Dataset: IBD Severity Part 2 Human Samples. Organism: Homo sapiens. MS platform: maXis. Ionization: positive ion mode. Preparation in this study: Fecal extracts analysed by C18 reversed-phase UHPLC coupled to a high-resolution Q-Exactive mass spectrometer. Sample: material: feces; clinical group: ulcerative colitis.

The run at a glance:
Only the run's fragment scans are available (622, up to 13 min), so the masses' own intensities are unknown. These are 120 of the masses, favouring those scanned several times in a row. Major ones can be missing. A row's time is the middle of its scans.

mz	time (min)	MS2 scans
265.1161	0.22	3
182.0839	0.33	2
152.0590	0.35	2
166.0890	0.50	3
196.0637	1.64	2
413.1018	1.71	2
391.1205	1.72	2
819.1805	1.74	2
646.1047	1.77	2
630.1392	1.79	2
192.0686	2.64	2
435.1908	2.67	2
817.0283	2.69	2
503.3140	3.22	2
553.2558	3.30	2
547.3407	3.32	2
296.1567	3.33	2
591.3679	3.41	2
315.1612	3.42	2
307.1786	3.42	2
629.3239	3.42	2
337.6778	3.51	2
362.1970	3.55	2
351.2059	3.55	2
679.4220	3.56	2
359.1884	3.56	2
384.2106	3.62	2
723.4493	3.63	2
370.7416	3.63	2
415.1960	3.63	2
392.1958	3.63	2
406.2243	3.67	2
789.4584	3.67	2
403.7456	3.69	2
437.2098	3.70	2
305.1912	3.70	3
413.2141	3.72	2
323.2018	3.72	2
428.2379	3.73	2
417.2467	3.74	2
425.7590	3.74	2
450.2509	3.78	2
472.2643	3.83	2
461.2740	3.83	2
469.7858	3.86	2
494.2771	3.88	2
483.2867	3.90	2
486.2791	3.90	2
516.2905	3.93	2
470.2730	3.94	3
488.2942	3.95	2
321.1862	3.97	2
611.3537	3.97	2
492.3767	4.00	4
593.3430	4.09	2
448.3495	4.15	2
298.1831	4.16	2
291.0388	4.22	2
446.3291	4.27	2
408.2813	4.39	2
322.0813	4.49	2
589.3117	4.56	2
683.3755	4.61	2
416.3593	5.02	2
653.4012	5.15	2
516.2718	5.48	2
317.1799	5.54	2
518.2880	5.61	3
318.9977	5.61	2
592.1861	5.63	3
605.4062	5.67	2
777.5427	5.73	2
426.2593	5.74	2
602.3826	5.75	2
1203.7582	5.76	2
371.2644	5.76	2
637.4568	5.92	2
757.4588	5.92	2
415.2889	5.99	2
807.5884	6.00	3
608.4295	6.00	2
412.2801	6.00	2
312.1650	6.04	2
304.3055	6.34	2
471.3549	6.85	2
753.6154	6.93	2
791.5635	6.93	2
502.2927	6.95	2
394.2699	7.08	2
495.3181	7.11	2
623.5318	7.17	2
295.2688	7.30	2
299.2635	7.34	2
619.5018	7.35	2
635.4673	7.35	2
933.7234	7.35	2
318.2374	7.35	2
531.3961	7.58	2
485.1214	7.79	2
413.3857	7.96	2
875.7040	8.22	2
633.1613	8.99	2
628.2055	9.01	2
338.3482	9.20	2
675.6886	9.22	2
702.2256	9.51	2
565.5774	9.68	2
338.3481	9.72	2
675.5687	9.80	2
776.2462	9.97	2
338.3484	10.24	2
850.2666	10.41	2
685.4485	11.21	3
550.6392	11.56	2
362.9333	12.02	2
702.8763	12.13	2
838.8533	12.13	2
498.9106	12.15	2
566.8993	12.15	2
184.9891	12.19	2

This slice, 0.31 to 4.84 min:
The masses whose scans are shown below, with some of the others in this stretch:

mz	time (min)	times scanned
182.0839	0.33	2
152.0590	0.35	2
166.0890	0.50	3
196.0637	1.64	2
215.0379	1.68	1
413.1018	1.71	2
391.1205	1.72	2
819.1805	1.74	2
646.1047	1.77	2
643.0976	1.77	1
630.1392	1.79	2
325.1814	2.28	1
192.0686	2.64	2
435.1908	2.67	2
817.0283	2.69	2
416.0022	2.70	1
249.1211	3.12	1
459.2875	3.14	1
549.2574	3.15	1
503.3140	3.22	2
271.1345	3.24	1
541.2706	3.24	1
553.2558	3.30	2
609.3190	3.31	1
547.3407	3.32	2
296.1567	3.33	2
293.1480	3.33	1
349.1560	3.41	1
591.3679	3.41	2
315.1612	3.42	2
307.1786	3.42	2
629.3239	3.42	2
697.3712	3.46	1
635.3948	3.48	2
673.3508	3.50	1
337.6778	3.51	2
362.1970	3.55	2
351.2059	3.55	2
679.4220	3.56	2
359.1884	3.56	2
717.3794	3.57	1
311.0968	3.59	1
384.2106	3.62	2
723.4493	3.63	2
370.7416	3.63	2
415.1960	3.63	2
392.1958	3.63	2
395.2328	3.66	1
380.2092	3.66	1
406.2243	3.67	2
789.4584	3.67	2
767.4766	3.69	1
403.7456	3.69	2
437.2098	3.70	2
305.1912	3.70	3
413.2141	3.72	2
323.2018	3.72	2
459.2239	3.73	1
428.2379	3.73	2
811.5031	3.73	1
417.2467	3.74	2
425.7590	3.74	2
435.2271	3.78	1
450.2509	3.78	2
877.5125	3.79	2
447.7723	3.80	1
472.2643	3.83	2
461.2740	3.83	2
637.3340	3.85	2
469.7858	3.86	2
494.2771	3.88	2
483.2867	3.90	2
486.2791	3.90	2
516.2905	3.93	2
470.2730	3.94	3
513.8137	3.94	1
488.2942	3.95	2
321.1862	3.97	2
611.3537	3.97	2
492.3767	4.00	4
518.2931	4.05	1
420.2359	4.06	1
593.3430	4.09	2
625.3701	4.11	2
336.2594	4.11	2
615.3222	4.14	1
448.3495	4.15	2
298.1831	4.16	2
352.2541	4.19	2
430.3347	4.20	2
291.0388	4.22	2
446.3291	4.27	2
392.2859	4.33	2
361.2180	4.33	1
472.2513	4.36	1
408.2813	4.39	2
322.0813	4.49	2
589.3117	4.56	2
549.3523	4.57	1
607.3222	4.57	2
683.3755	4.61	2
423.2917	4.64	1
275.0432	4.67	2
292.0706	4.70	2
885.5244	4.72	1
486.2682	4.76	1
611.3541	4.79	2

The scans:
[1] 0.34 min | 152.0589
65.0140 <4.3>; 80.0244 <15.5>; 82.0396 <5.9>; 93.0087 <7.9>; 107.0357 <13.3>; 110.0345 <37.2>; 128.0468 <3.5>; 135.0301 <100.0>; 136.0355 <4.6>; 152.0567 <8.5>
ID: The ion is C5H6N5O+. Class: Imidazopyrimidines. This scan alone may not settle the call.
Peak formulas, by exact mass: 65.0140 C3HN2+ loss of C2H5N3O | 80.0244 C3H2N3+ loss of C2H4N2O | 82.0396 C3H4N3+ loss of C2H2N2O | 93.0087 C4HN2O+ loss of CH5N3 | 107.0357 C4H3N4+ loss of CH3NO | 110.0345 C4H4N3O+ loss of CH2N2 | 135.0301 C5H3N4O+ loss of NH3 | 152.0567 C5H6N5O+ precursor

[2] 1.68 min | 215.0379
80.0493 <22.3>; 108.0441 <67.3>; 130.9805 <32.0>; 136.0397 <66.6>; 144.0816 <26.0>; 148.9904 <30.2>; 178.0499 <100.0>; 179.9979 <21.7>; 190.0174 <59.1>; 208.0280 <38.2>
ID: Likely calcium adduct ion: CaC8H14NOCl+.

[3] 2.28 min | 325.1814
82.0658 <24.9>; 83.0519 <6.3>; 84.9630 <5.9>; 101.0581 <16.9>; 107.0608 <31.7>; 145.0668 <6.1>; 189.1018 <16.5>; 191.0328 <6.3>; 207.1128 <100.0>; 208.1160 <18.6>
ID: Tentative composition C16H25N2O5+.
Peak formulas, by exact mass: 82.0658 C5H8N+ | 101.0581 C5H9O2+ | 107.0608 C6H7N2+ | 189.1018 C11H13N2O+ | 207.1128 C11H15N2O2+

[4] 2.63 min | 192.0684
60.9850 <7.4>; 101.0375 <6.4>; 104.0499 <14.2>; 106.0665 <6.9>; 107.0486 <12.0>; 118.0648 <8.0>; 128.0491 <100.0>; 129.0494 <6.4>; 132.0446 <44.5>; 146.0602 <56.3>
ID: Likely calcium adduct ion: CaC7H12N4+.

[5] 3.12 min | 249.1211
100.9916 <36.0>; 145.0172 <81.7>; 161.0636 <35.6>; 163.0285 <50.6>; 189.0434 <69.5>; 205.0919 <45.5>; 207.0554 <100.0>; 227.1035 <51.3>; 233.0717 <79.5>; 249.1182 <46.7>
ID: Likely calcium adduct ion: CaC10H24NOCl+.

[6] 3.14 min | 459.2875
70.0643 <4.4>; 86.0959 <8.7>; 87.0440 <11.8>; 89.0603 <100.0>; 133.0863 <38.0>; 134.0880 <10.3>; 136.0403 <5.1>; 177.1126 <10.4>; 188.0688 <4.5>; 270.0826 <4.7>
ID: [M+H]+ of C20H42O11, probably decaethylene glycol, OCCOCCOCCOCCOCCOCCOCCOCCOCCOCCO. Class: Organooxygen compounds.
Peak formulas, by exact mass: 87.0440 C4H7O2+ | 89.0603 C4H9O2+ | 133.0863 C6H13O3+ | 177.1126 C8H17O4+
Ranked candidates for C20H42O11 [M+H]+: decaethylene glycol, OCCOCCOCCOCCOCCOCCOCCOCCOCCOCCO, p=82% | none of these, p=18%

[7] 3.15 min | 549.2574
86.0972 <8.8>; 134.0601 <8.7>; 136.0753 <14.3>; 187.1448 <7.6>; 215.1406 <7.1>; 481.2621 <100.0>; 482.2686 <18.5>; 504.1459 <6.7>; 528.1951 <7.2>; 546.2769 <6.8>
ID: Tentative composition C24H38N4NaO9+. Another ion of the same compound would help confirm this.
Peak formulas, by exact mass: 86.0972 C5H12N+ | 134.0601 C8H8NO+ | 136.0753 C8H10NO+

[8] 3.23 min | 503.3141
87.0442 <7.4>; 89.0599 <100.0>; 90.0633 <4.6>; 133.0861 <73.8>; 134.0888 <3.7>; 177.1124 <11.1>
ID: [M+H]+ of C22H46O12; best candidate, uncertain: undecaethylene glycol, OCCOCCOCCOCCOCCOCCOCCOCCOCCOCCOCCO. This scan alone may not settle the call.
Peak formulas, by exact mass: 87.0442 C4H7O2+ | 89.0599 C4H9O2+ | 133.0861 C6H13O3+ | 177.1124 C8H17O4+
Ranked candidates for C22H46O12 [M+H]+: undecaethylene glycol, OCCOCCOCCOCCOCCOCCOCCOCCOCCOCCOCCO, p=70% | none of these, p=30%

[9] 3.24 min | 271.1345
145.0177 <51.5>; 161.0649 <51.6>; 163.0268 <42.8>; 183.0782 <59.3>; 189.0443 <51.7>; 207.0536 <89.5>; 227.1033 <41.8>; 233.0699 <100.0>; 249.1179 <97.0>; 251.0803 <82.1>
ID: Likely calcium adduct ion: CaC9H24N2O3Na+.

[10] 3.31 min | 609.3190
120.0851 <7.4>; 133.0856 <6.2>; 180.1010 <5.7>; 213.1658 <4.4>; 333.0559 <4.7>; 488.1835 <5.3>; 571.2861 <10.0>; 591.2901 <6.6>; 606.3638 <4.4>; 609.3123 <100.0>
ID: C26H50NaO14+; most likely C26H50O14 as [M+Na]+. No structure assigned. Another ion of the same compound would help confirm this.
Peak formulas, by exact mass: 133.0856 C6H13O3+ | 591.2901 C26H48NaO13+ loss of H2O | 609.3123 C26H50NaO14+ precursor

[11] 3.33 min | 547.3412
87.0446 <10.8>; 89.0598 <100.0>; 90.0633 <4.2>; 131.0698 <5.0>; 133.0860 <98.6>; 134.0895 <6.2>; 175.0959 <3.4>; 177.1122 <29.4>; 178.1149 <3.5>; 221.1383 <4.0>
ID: [M+H]+ of C24H50O13, probably dodecaethylene glycol, OCCOCCOCCOCCOCCOCCOCCOCCOCCOCCOCCOCCO. Class: Organooxygen compounds.
Peak formulas, by exact mass: 87.0446 C4H7O2+ | 89.0598 C4H9O2+ | 131.0698 C6H11O3+ | 133.0860 C6H13O3+ | 177.1122 C8H17O4+ | 221.1383 C10H21O5+
Ranked candidates for C24H50O13 [M+H]+: dodecaethylene glycol, OCCOCCOCCOCCOCCOCCOCCOCCOCCOCCOCCOCCO, p=83% | none of these, p=17%

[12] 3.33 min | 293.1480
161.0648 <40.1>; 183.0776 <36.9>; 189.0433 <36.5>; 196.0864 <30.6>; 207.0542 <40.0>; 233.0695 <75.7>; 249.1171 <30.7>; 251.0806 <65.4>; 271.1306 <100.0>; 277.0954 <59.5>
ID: Likely calcium adduct ion: CaC15H25O3+.

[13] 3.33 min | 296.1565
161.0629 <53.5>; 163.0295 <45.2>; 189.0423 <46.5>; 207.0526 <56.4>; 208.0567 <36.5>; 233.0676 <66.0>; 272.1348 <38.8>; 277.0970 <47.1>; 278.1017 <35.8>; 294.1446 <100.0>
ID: Likely calcium adduct ion: CaC11H30NO3S+.

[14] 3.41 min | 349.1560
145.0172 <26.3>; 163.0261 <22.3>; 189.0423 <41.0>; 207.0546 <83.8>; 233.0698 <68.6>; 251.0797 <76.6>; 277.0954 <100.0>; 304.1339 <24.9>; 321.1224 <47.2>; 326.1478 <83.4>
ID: Likely metal adduct ion.

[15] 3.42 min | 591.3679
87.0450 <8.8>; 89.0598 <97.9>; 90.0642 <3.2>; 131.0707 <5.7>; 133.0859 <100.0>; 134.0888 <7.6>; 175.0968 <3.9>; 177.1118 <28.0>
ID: C26H54O14, seen as [M+H]+; assigned to HO-PEG13-OH, OCCOCCOCCOCCOCCOCCOCCOCCOCCOCCOCCOCCOCCO. Class: Organooxygen compounds.
Peak formulas, by exact mass: 87.0450 C4H7O2+ | 89.0598 C4H9O2+ | 131.0707 C6H11O3+ | 133.0859 C6H13O3+ | 177.1118 C8H17O4+
Ranked candidates for C26H54O14 [M+H]+: HO-PEG13-OH, OCCOCCOCCOCCOCCOCCOCCOCCOCCOCCOCCOCCOCCO, p=97% | none of these, p=3%

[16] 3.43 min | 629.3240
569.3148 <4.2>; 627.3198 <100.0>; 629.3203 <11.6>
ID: Comes out with scan 15, and together they fit one molecule, C26H54O14, as [M+H]+ there and [M+K]+ here. The ion is then C26H54KO14+.

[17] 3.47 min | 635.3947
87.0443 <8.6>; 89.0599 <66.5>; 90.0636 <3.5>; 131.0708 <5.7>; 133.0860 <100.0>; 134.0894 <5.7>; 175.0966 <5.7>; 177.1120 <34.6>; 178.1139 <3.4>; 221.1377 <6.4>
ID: [M+H]+ of C28H58O15, probably HO-PEG14-OH, OCCOCCOCCOCCOCCOCCOCCOCCOCCOCCOCCOCCOCCOCCO.
Peak formulas, by exact mass: 87.0443 C4H7O2+ | 89.0599 C4H9O2+ | 131.0708 C6H11O3+ | 133.0860 C6H13O3+ | 175.0966 C8H15O4+ | 177.1120 C8H17O4+ | 221.1377 C10H21O5+
Ranked candidates for C28H58O15 [M+H]+: HO-PEG14-OH, OCCOCCOCCOCCOCCOCCOCCOCCOCCOCCOCCOCCOCCOCCO, p=81% | none of these, p=19%

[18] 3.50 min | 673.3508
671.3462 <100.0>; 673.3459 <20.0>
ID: Comes out with scan 17, and together they fit one molecule, C28H58O15, as [M+H]+ there and [M+K]+ here. So this ion is probably C28H58KO15+.

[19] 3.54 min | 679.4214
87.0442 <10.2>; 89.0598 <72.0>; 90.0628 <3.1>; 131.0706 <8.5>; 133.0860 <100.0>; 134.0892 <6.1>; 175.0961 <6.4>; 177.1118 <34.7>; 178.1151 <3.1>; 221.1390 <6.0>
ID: [M+H]+ of C30H62O16; best candidate, uncertain: HO-PEG15-OH, OCCOCCOCCOCCOCCOCCOCCOCCOCCOCCOCCOCCOCCOCCOCCO. This scan alone may not settle the call.
Peak formulas, by exact mass: 87.0442 C4H7O2+ | 89.0598 C4H9O2+ | 131.0706 C6H11O3+ | 133.0860 C6H13O3+ | 175.0961 C8H15O4+ | 177.1118 C8H17O4+ | 221.1390 C10H21O5+
Ranked candidates for C30H62O16 [M+H]+: HO-PEG15-OH, OCCOCCOCCOCCOCCOCCOCCOCCOCCOCCOCCOCCOCCOCCOCCO, p=51% | none of these, p=49%

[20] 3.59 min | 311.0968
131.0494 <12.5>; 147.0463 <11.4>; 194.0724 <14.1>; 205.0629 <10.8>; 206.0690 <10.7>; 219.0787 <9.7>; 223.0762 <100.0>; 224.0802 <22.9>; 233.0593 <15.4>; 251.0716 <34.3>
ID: Likely calcium adduct ion: CaC17H19O3+.

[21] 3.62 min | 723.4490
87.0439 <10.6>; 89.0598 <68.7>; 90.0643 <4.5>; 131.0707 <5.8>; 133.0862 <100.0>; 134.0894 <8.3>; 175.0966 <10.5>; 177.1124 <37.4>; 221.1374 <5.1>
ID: [M+H]+ of C32H66O17; best candidate, uncertain: HO-PEG16-OH, OCCOCCOCCOCCOCCOCCOCCOCCOCCOCCOCCOCCOCCOCCOCCOCCO. This scan alone may not settle the call.
Peak formulas, by exact mass: 87.0439 C4H7O2+ | 89.0598 C4H9O2+ | 131.0707 C6H11O3+ | 133.0862 C6H13O3+ | 175.0966 C8H15O4+ | 177.1124 C8H17O4+ | 221.1374 C10H21O5+
Ranked candidates for C32H66O17 [M+H]+: HO-PEG16-OH, OCCOCCOCCOCCOCCOCCOCCOCCOCCOCCOCCOCCOCCOCCOCCOCCO, p=65% | none of these, p=35%

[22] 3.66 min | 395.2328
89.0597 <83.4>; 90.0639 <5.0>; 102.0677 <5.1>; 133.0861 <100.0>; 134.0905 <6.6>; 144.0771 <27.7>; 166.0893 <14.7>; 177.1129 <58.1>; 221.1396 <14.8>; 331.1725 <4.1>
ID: Likely magnesium adduct ion: MgC18H33N3O5+.

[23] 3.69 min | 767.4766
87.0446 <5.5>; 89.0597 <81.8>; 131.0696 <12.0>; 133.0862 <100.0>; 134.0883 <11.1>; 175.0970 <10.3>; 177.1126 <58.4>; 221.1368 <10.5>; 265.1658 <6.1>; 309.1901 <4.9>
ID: [M+H]+ of C34H70O18; best candidate, uncertain: HO-PEG17-OH, OCCOCCOCCOCCOCCOCCOCCOCCOCCOCCOCCOCCOCCOCCOCCOCCOCCO. Class: Organooxygen compounds.
Peak formulas, by exact mass: 87.0446 C4H7O2+ | 89.0597 C4H9O2+ | 131.0696 C6H11O3+ | 133.0862 C6H13O3+ | 175.0970 C8H15O4+ | 177.1126 C8H17O4+ | 221.1368 C10H21O5+ | 265.1658 C12H25O6+ | 309.1901 C14H29O7+
Ranked candidates for C34H70O18 [M+H]+: HO-PEG17-OH, OCCOCCOCCOCCOCCOCCOCCOCCOCCOCCOCCOCCOCCOCCOCCOCCOCCO, p=54% | none of these, p=46%

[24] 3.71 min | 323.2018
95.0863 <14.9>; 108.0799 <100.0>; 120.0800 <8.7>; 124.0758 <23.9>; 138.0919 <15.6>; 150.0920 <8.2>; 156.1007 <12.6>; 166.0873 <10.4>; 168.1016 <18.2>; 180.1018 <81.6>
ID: Tentative composition C17H27N2O4+.
Peak formulas, by exact mass: 95.0863 C7H11+ | 108.0799 C7H10N+ | 120.0800 C8H10N+ | 124.0758 C7H10NO+ | 138.0919 C8H12NO+ | 150.0920 C9H12NO+ | 156.1007 C8H14NO2+ | 166.0873 C9H12NO2+ | 168.1016 C9H14NO2+ | 180.1018 C10H14NO2+

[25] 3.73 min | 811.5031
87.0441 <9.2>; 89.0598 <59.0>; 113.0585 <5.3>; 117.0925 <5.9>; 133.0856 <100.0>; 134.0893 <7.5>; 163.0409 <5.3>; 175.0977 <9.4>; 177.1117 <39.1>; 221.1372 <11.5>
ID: C36H75O19+; most likely C36H74O19 as [M+H]+. No structure assigned. Class: Organooxygen compounds.
Peak formulas, by exact mass: 87.0441 C4H7O2+ | 89.0598 C4H9O2+ | 113.0585 C6H9O2+ | 133.0856 C6H13O3+ | 177.1117 C8H17O4+ | 221.1372 C10H21O5+
Ranked candidates for C36H74O19 [M+H]+: OCCOCCOCCOCCOCCOCCOCCOCCOCCOCCOCCOCCOCCOCCOCCOCCOCCOCCO, p=44% | none of these, p=56%

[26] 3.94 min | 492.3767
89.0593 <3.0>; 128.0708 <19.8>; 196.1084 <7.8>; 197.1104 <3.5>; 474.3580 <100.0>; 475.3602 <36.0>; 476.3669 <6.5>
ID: C29H50NO5+; most likely C29H49NO5 as [M+H]+. No structure assigned. Class: Steroids and steroid derivatives.
Peak formulas, by exact mass: 128.0708 C6H10NO2+ | 474.3580 C29H48NO4+ loss of H2O

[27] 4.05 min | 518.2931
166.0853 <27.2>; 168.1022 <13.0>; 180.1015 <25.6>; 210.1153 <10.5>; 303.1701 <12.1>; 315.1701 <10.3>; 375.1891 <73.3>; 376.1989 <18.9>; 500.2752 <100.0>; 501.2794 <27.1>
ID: Tentative composition C27H45NNaO5S+. Another ion of the same compound would help confirm this.
Peak formulas, by exact mass: 166.0853 C9H12NO2+ | 168.1022 C9H14NO2+ | 180.1015 C10H14NO2+ | 210.1153 C8H20NO3S+ | 303.1701 C17H28NaOS+ | 315.1701 C18H28NaOS+ | 500.2752 C27H43NNaO4S+ loss of H2O

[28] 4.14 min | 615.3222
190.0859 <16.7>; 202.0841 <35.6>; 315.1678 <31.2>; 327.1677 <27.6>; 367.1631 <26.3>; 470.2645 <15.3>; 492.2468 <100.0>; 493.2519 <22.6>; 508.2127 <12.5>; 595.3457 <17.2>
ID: C33H44N4NaO6+; most likely C33H44N4O6 as [M+Na]+. No structure assigned. Class: Tetrapyrroles and derivatives.
Peak formulas, by exact mass: 190.0859 C11H12NO2+
Ranked candidates for C33H44N4O6 [M+Na]+: Urobilinogen, CCC1=C(C)C(Cc2[nH]c(Cc3[nH]c(CC4NC(=O)C(C)=C4CC)c(C)c3CCC(=O)O)c(CCC(=O)O)c2C)NC1=O, p=48% | CCC1=C(C)C(Cc2[nH]c(Cc3[nH]c(CC4NC(=O)C(CC)=C4C)c(C)c3CCC(=O)O)c(CCC(=O)O)c2C)NC1=O, p=5% | none of these, p=47%

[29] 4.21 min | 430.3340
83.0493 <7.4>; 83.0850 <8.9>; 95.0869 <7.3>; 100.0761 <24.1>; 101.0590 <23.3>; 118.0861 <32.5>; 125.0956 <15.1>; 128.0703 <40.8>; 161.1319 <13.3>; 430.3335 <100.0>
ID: Tentative composition C27H44NO3+.
Peak formulas, by exact mass: 83.0493 C5H7O+ | 83.0850 C6H11+ | 95.0869 C7H11+ | 100.0761 C5H10NO+ | 101.0590 C5H9O2+ | 118.0861 C5H12NO2+ | 125.0956 C8H13O+ | 128.0703 C6H10NO2+ | 161.1319 C12H17+ | 430.3335 C27H44NO3+ precursor

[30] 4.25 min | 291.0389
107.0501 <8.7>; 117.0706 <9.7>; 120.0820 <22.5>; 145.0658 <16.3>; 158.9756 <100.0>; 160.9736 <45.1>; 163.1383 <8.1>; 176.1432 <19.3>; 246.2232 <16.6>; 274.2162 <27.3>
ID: Likely calcium adduct ion: CaC7H13N3O7+.

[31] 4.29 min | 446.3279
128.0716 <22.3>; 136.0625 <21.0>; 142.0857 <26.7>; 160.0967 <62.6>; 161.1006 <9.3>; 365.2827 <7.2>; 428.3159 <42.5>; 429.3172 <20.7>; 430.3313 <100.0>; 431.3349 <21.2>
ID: Tentative composition C27H44NO4+.
Peak formulas, by exact mass: 128.0716 C6H10NO2+ | 142.0857 C7H12NO2+ | 160.0967 C7H14NO3+ | 365.2827 C26H37O+ | 428.3159 C27H42NO3+ loss of H2O
Ranked candidates for C27H43NO4 [M+H]+: Imperialine beta-N-oxide, CC1CCC2C(C)(O)C3CCC4C(CC5C4CC(=O)C4CC(O)CCC45C)C3C[N+]2([O-])C1, p=15% | none of these, p=85%

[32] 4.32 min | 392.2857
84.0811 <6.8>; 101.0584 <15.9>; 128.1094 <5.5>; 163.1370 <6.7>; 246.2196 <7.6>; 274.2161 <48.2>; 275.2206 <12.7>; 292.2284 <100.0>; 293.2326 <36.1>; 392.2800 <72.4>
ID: Tentative composition C23H38NO4+.
Peak formulas, by exact mass: 84.0811 C5H10N+ | 101.0584 C5H9O2+ | 246.2196 C17H28N+ | 274.2161 C18H28NO+ | 292.2284 C18H30NO2+ | 392.2800 C23H38NO4+ precursor

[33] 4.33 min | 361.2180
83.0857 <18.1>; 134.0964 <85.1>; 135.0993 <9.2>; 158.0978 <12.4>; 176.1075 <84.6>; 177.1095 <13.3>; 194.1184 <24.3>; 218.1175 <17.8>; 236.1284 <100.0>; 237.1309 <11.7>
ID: C20H29N2O4+; most likely C20H28N2O4 as [M+H]+. No structure assigned. This scan alone may not settle the call.
Peak formulas, by exact mass: 83.0857 C6H11+ | 134.0964 C9H12N+ | 176.1075 C11H14NO+ | 194.1184 C11H16NO2+ | 218.1175 C13H16NO2+ | 236.1284 C13H18NO3+

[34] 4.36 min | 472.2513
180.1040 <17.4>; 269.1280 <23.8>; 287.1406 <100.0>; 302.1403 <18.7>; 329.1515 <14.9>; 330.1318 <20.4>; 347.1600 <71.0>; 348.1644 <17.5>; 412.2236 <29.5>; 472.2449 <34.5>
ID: C25H34N3O6+; most likely C25H33N3O6 as [M+H]+. No structure assigned.
Peak formulas, by exact mass: 269.1280 C16H17N2O2+ | 287.1406 C16H19N2O3+ | 302.1403 C17H20NO4+ | 330.1318 C18H20NO5+ | 412.2236 C23H30N3O4+ loss of C2H4O2 | 472.2449 C25H34N3O6+ precursor

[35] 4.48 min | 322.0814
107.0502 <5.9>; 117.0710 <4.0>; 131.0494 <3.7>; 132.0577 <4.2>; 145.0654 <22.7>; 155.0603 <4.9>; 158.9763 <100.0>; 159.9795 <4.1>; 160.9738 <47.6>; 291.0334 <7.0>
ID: Likely metal adduct ion.

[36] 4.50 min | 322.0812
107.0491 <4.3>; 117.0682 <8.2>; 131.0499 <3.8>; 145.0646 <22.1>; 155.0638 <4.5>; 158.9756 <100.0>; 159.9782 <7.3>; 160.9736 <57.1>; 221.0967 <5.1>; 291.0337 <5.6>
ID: Likely metal adduct ion.

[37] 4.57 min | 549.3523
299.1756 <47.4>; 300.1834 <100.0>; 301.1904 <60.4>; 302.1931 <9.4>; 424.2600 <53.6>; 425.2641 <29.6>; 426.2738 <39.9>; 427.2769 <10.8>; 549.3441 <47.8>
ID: C32H45N4O4+; most likely C32H44N4O4 as [M+H]+. No structure assigned. Class: Tetrapyrroles and derivatives. This scan alone may not settle the call.
Peak formulas, by exact mass: 425.2641 C27H37O4+

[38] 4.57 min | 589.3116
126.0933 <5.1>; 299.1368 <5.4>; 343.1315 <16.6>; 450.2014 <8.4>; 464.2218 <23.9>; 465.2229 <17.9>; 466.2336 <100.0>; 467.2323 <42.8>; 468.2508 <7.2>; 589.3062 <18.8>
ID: C33H41N4O6+; most likely C33H40N4O6 as [M+H]+. No structure assigned. This scan alone may not settle the call.
Peak formulas, by exact mass: 343.1315 C23H19O3+ | 464.2218 C31H30NO3+ | 465.2229 C28H33O6+ | 467.2323 C30H31N2O3+

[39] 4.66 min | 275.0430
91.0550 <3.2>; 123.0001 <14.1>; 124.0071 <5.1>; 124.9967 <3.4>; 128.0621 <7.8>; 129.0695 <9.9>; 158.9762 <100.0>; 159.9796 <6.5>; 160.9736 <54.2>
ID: Tentative composition C16H13Cl2+.
Peak formulas, by exact mass: 123.0001 C7H4Cl+ | 129.0695 C10H9+ | 158.9762 C7H5Cl2+

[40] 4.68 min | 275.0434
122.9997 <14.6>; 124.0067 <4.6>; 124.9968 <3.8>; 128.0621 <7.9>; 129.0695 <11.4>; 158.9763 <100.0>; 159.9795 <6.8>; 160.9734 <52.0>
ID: Tentative composition C16H13Cl2+.
Peak formulas, by exact mass: 122.9997 C7H4Cl+ | 129.0695 C10H9+ | 158.9763 C7H5Cl2+

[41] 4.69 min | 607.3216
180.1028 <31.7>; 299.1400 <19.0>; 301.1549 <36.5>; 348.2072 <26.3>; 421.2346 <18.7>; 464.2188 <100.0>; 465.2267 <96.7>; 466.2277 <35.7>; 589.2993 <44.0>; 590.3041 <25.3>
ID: C33H43N4O7+; most likely C33H42N4O7 as [M+H]+. No structure assigned. This scan alone may not settle the call.
Peak formulas, by exact mass: 180.1028 C10H14NO2+ | 589.2993 C33H41N4O6+ loss of H2O

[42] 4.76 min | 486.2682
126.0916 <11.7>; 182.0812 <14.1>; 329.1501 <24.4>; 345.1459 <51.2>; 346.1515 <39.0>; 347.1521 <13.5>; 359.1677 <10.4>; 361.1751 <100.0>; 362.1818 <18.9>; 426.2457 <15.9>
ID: C26H36N3O6+; most likely C26H35N3O6 as [M+H]+. No structure assigned.
Peak formulas, by exact mass: 126.0916 C7H12NO+ | 182.0812 C9H12NO3+

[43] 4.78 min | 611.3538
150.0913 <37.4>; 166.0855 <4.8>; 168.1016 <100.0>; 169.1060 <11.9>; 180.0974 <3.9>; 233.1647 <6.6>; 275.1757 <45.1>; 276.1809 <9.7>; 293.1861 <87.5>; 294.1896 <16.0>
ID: Tentative composition C33H47N4O7+.
Peak formulas, by exact mass: 150.0913 C9H12NO+ | 166.0855 C9H12NO2+ | 168.1016 C9H14NO2+ | 233.1647 C14H21N2O+

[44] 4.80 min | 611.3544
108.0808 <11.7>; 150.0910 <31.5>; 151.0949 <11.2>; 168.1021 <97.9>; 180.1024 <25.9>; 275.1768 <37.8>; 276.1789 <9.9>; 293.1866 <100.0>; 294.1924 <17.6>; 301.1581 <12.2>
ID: C33H47N4O7+; most likely C33H46N4O7 as [M+H]+. No structure assigned. Class: Tetrapyrroles and derivatives.
Peak formulas, by exact mass: 108.0808 C7H10N+ | 150.0910 C9H12NO+ | 168.1021 C9H14NO2+ | 180.1024 C10H14NO2+ | 301.1581 C22H21O+

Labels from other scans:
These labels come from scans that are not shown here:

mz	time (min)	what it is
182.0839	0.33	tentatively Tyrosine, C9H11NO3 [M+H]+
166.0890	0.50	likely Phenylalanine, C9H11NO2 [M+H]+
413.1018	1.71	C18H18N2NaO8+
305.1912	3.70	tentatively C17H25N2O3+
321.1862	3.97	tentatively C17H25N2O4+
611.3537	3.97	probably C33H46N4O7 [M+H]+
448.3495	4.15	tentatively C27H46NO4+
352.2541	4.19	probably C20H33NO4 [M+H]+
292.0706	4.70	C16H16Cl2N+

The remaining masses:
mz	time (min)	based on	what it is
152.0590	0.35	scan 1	probably C5H6N5O+
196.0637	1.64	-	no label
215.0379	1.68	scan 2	probably a calcium adduct ion
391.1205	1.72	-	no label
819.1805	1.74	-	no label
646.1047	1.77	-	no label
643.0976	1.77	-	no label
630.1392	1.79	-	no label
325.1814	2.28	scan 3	tentatively C16H25N2O5+
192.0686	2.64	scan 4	probably a calcium adduct ion
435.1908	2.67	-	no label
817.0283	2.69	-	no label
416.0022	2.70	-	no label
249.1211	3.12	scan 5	probably a calcium adduct ion
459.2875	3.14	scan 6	likely decaethylene glycol, C20H42O11 [M+H]+, usually a lab contaminant
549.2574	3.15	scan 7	tentatively C24H38N4NaO9+
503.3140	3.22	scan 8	tentatively undecaethylene glycol, C22H46O12 [M+H]+, usually a lab contaminant
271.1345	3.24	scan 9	probably a calcium adduct ion
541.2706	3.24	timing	probably [M+K]+ of the molecule that gives 503.3140 (tentatively undecaethylene glycol), usually a lab contaminant
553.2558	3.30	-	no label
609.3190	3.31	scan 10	probably C26H50O14 [M+Na]+
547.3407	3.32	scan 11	likely dodecaethylene glycol, C24H50O13 [M+H]+, usually a lab contaminant
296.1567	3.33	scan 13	probably a calcium adduct ion, in a PEG-type series, so probably a contaminant
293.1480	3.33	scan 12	probably a calcium adduct ion
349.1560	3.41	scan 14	probably a metal adduct ion
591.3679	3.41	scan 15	HO-PEG13-OH, C26H54O14 [M+H]+, usually a lab contaminant
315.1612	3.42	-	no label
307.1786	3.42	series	likely a PEG-type polymer or detergent, in a series 44.026 Da apart in neutral mass
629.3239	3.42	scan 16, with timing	probably [M+K]+ of the molecule that gives 591.3679 (HO-PEG13-OH), usually a lab contaminant
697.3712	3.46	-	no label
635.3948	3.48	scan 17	likely HO-PEG14-OH, C28H58O15 [M+H]+, usually a lab contaminant
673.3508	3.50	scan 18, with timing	probably [M+K]+ of the molecule that gives 635.3948 (likely HO-PEG14-OH), usually a lab contaminant
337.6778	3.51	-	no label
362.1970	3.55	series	likely a PEG-type polymer or detergent, in a series 44.026 Da apart in neutral mass
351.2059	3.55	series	likely a PEG-type polymer or detergent, in a series 44.026 Da apart in neutral mass
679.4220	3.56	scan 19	tentatively HO-PEG15-OH, C30H62O16 [M+H]+, usually a lab contaminant
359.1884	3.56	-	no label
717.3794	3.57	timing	probably [M+K]+ of the molecule that gives 679.4220 (tentatively HO-PEG15-OH), usually a lab contaminant
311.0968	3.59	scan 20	probably a calcium adduct ion
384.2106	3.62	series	likely a PEG-type polymer or detergent, in a series 44.026 Da apart in neutral mass
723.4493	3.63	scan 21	tentatively HO-PEG16-OH, C32H66O17 [M+H]+, usually a lab contaminant
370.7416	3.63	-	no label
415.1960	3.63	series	likely a PEG-type polymer or detergent, in a series 44.026 Da apart in neutral mass
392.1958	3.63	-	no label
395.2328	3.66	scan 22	probably a magnesium adduct ion, in a PEG-type series, so probably a contaminant
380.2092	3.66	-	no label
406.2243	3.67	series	likely a PEG-type polymer or detergent, in a series 44.026 Da apart in neutral mass
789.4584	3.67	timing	probably [M+Na]+ of the molecule that gives 767.4766 (tentatively HO-PEG17-OH), usually a lab contaminant
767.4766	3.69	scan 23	tentatively HO-PEG17-OH, C34H70O18 [M+H]+, usually a lab contaminant
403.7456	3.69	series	likely a PEG-type polymer or detergent, in a series 44.026 Da apart in neutral mass
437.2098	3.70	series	likely a PEG-type polymer or detergent, in a series 44.026 Da apart in neutral mass
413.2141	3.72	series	likely a PEG-type polymer or detergent, in a series 44.026 Da apart in neutral mass
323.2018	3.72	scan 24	tentatively C17H27N2O4+
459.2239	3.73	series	likely a PEG-type polymer or detergent, in a series 44.026 Da apart in neutral mass
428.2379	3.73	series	likely a PEG-type polymer or detergent, in a series 44.026 Da apart in neutral mass
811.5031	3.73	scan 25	probably C36H74O19 [M+H]+, in a PEG-type series, so probably a contaminant
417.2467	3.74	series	likely a PEG-type polymer or detergent, in a series 44.026 Da apart in neutral mass
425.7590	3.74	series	likely a PEG-type polymer or detergent, in a series 44.026 Da apart in neutral mass
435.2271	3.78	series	likely a PEG-type polymer or detergent, in a series 44.026 Da apart in neutral mass
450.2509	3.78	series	likely a PEG-type polymer or detergent, in a series 44.026 Da apart in neutral mass
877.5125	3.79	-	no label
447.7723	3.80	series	likely a PEG-type polymer or detergent, in a series 44.026 Da apart in neutral mass
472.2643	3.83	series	likely a PEG-type polymer or detergent, in a series 44.026 Da apart in neutral mass
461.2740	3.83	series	likely a PEG-type polymer or detergent, in a series 44.026 Da apart in neutral mass
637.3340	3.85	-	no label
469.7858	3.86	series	likely a PEG-type polymer or detergent, in a series 44.026 Da apart in neutral mass
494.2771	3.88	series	likely a PEG-type polymer or detergent, in a series 44.026 Da apart in neutral mass
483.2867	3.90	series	likely a PEG-type polymer or detergent, in a series 44.026 Da apart in neutral mass
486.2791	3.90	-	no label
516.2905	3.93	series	likely a PEG-type polymer or detergent, in a series 44.026 Da apart in neutral mass
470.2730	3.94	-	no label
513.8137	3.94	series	likely a PEG-type polymer or detergent, in a series 44.026 Da apart in neutral mass
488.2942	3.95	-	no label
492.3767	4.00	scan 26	probably C29H49NO5 [M+H]+
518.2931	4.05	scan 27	tentatively C27H45NNaO5S+
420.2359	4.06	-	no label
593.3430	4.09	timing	probably [M+H]+ of the molecule that gives 615.3222 (C33H44N4O6)
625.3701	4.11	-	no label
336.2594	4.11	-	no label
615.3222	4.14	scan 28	probably C33H44N4O6 [M+Na]+
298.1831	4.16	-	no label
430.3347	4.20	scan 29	tentatively C27H44NO3+
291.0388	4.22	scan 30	probably a calcium adduct ion
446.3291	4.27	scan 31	tentatively C27H44NO4+
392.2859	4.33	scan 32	tentatively C23H38NO4+
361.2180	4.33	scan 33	probably C20H28N2O4 [M+H]+
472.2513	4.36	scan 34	probably C25H33N3O6 [M+H]+
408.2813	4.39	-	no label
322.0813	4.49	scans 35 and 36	probably a metal adduct ion
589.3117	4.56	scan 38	probably C33H40N4O6 [M+H]+
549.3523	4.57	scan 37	probably C32H44N4O4 [M+H]+
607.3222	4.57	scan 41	probably C33H42N4O7 [M+H]+
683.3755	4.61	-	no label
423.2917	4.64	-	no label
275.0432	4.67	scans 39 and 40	tentatively C16H13Cl2+
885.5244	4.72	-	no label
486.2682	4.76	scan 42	probably C26H35N3O6 [M+H]+
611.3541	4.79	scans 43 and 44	probably C33H46N4O7 [M+H]+

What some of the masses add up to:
- At 3.22 min, 2 masses probably come from one molecule, tentatively undecaethylene glycol (C22H46O12), usually a lab contaminant: 503.3140 [M+H]+ and 541.2706 [M+K]+.
- At 3.41 min, 2 masses probably come from one molecule, HO-PEG13-OH (C26H54O14), usually a lab contaminant: 591.3679 [M+H]+ and 629.3239 [M+K]+.
- At 3.48 min, 2 masses probably come from one molecule, likely HO-PEG14-OH (C28H58O15), usually a lab contaminant: 635.3948 [M+H]+ and 673.3508 [M+K]+.
- At 3.56 min, 2 masses probably come from one molecule, tentatively HO-PEG15-OH (C30H62O16), usually a lab contaminant: 679.4220 [M+H]+ and 717.3794 [M+K]+.
- At 3.69 min, 2 masses probably come from one molecule, tentatively HO-PEG17-OH (C34H70O18), usually a lab contaminant: 767.4766 [M+H]+ and 789.4584 [M+Na]+.
- At 4.14 min, 2 masses probably come from one molecule, C33H44N4O6: 615.3222 [M+Na]+ and 593.3430 [M+H]+.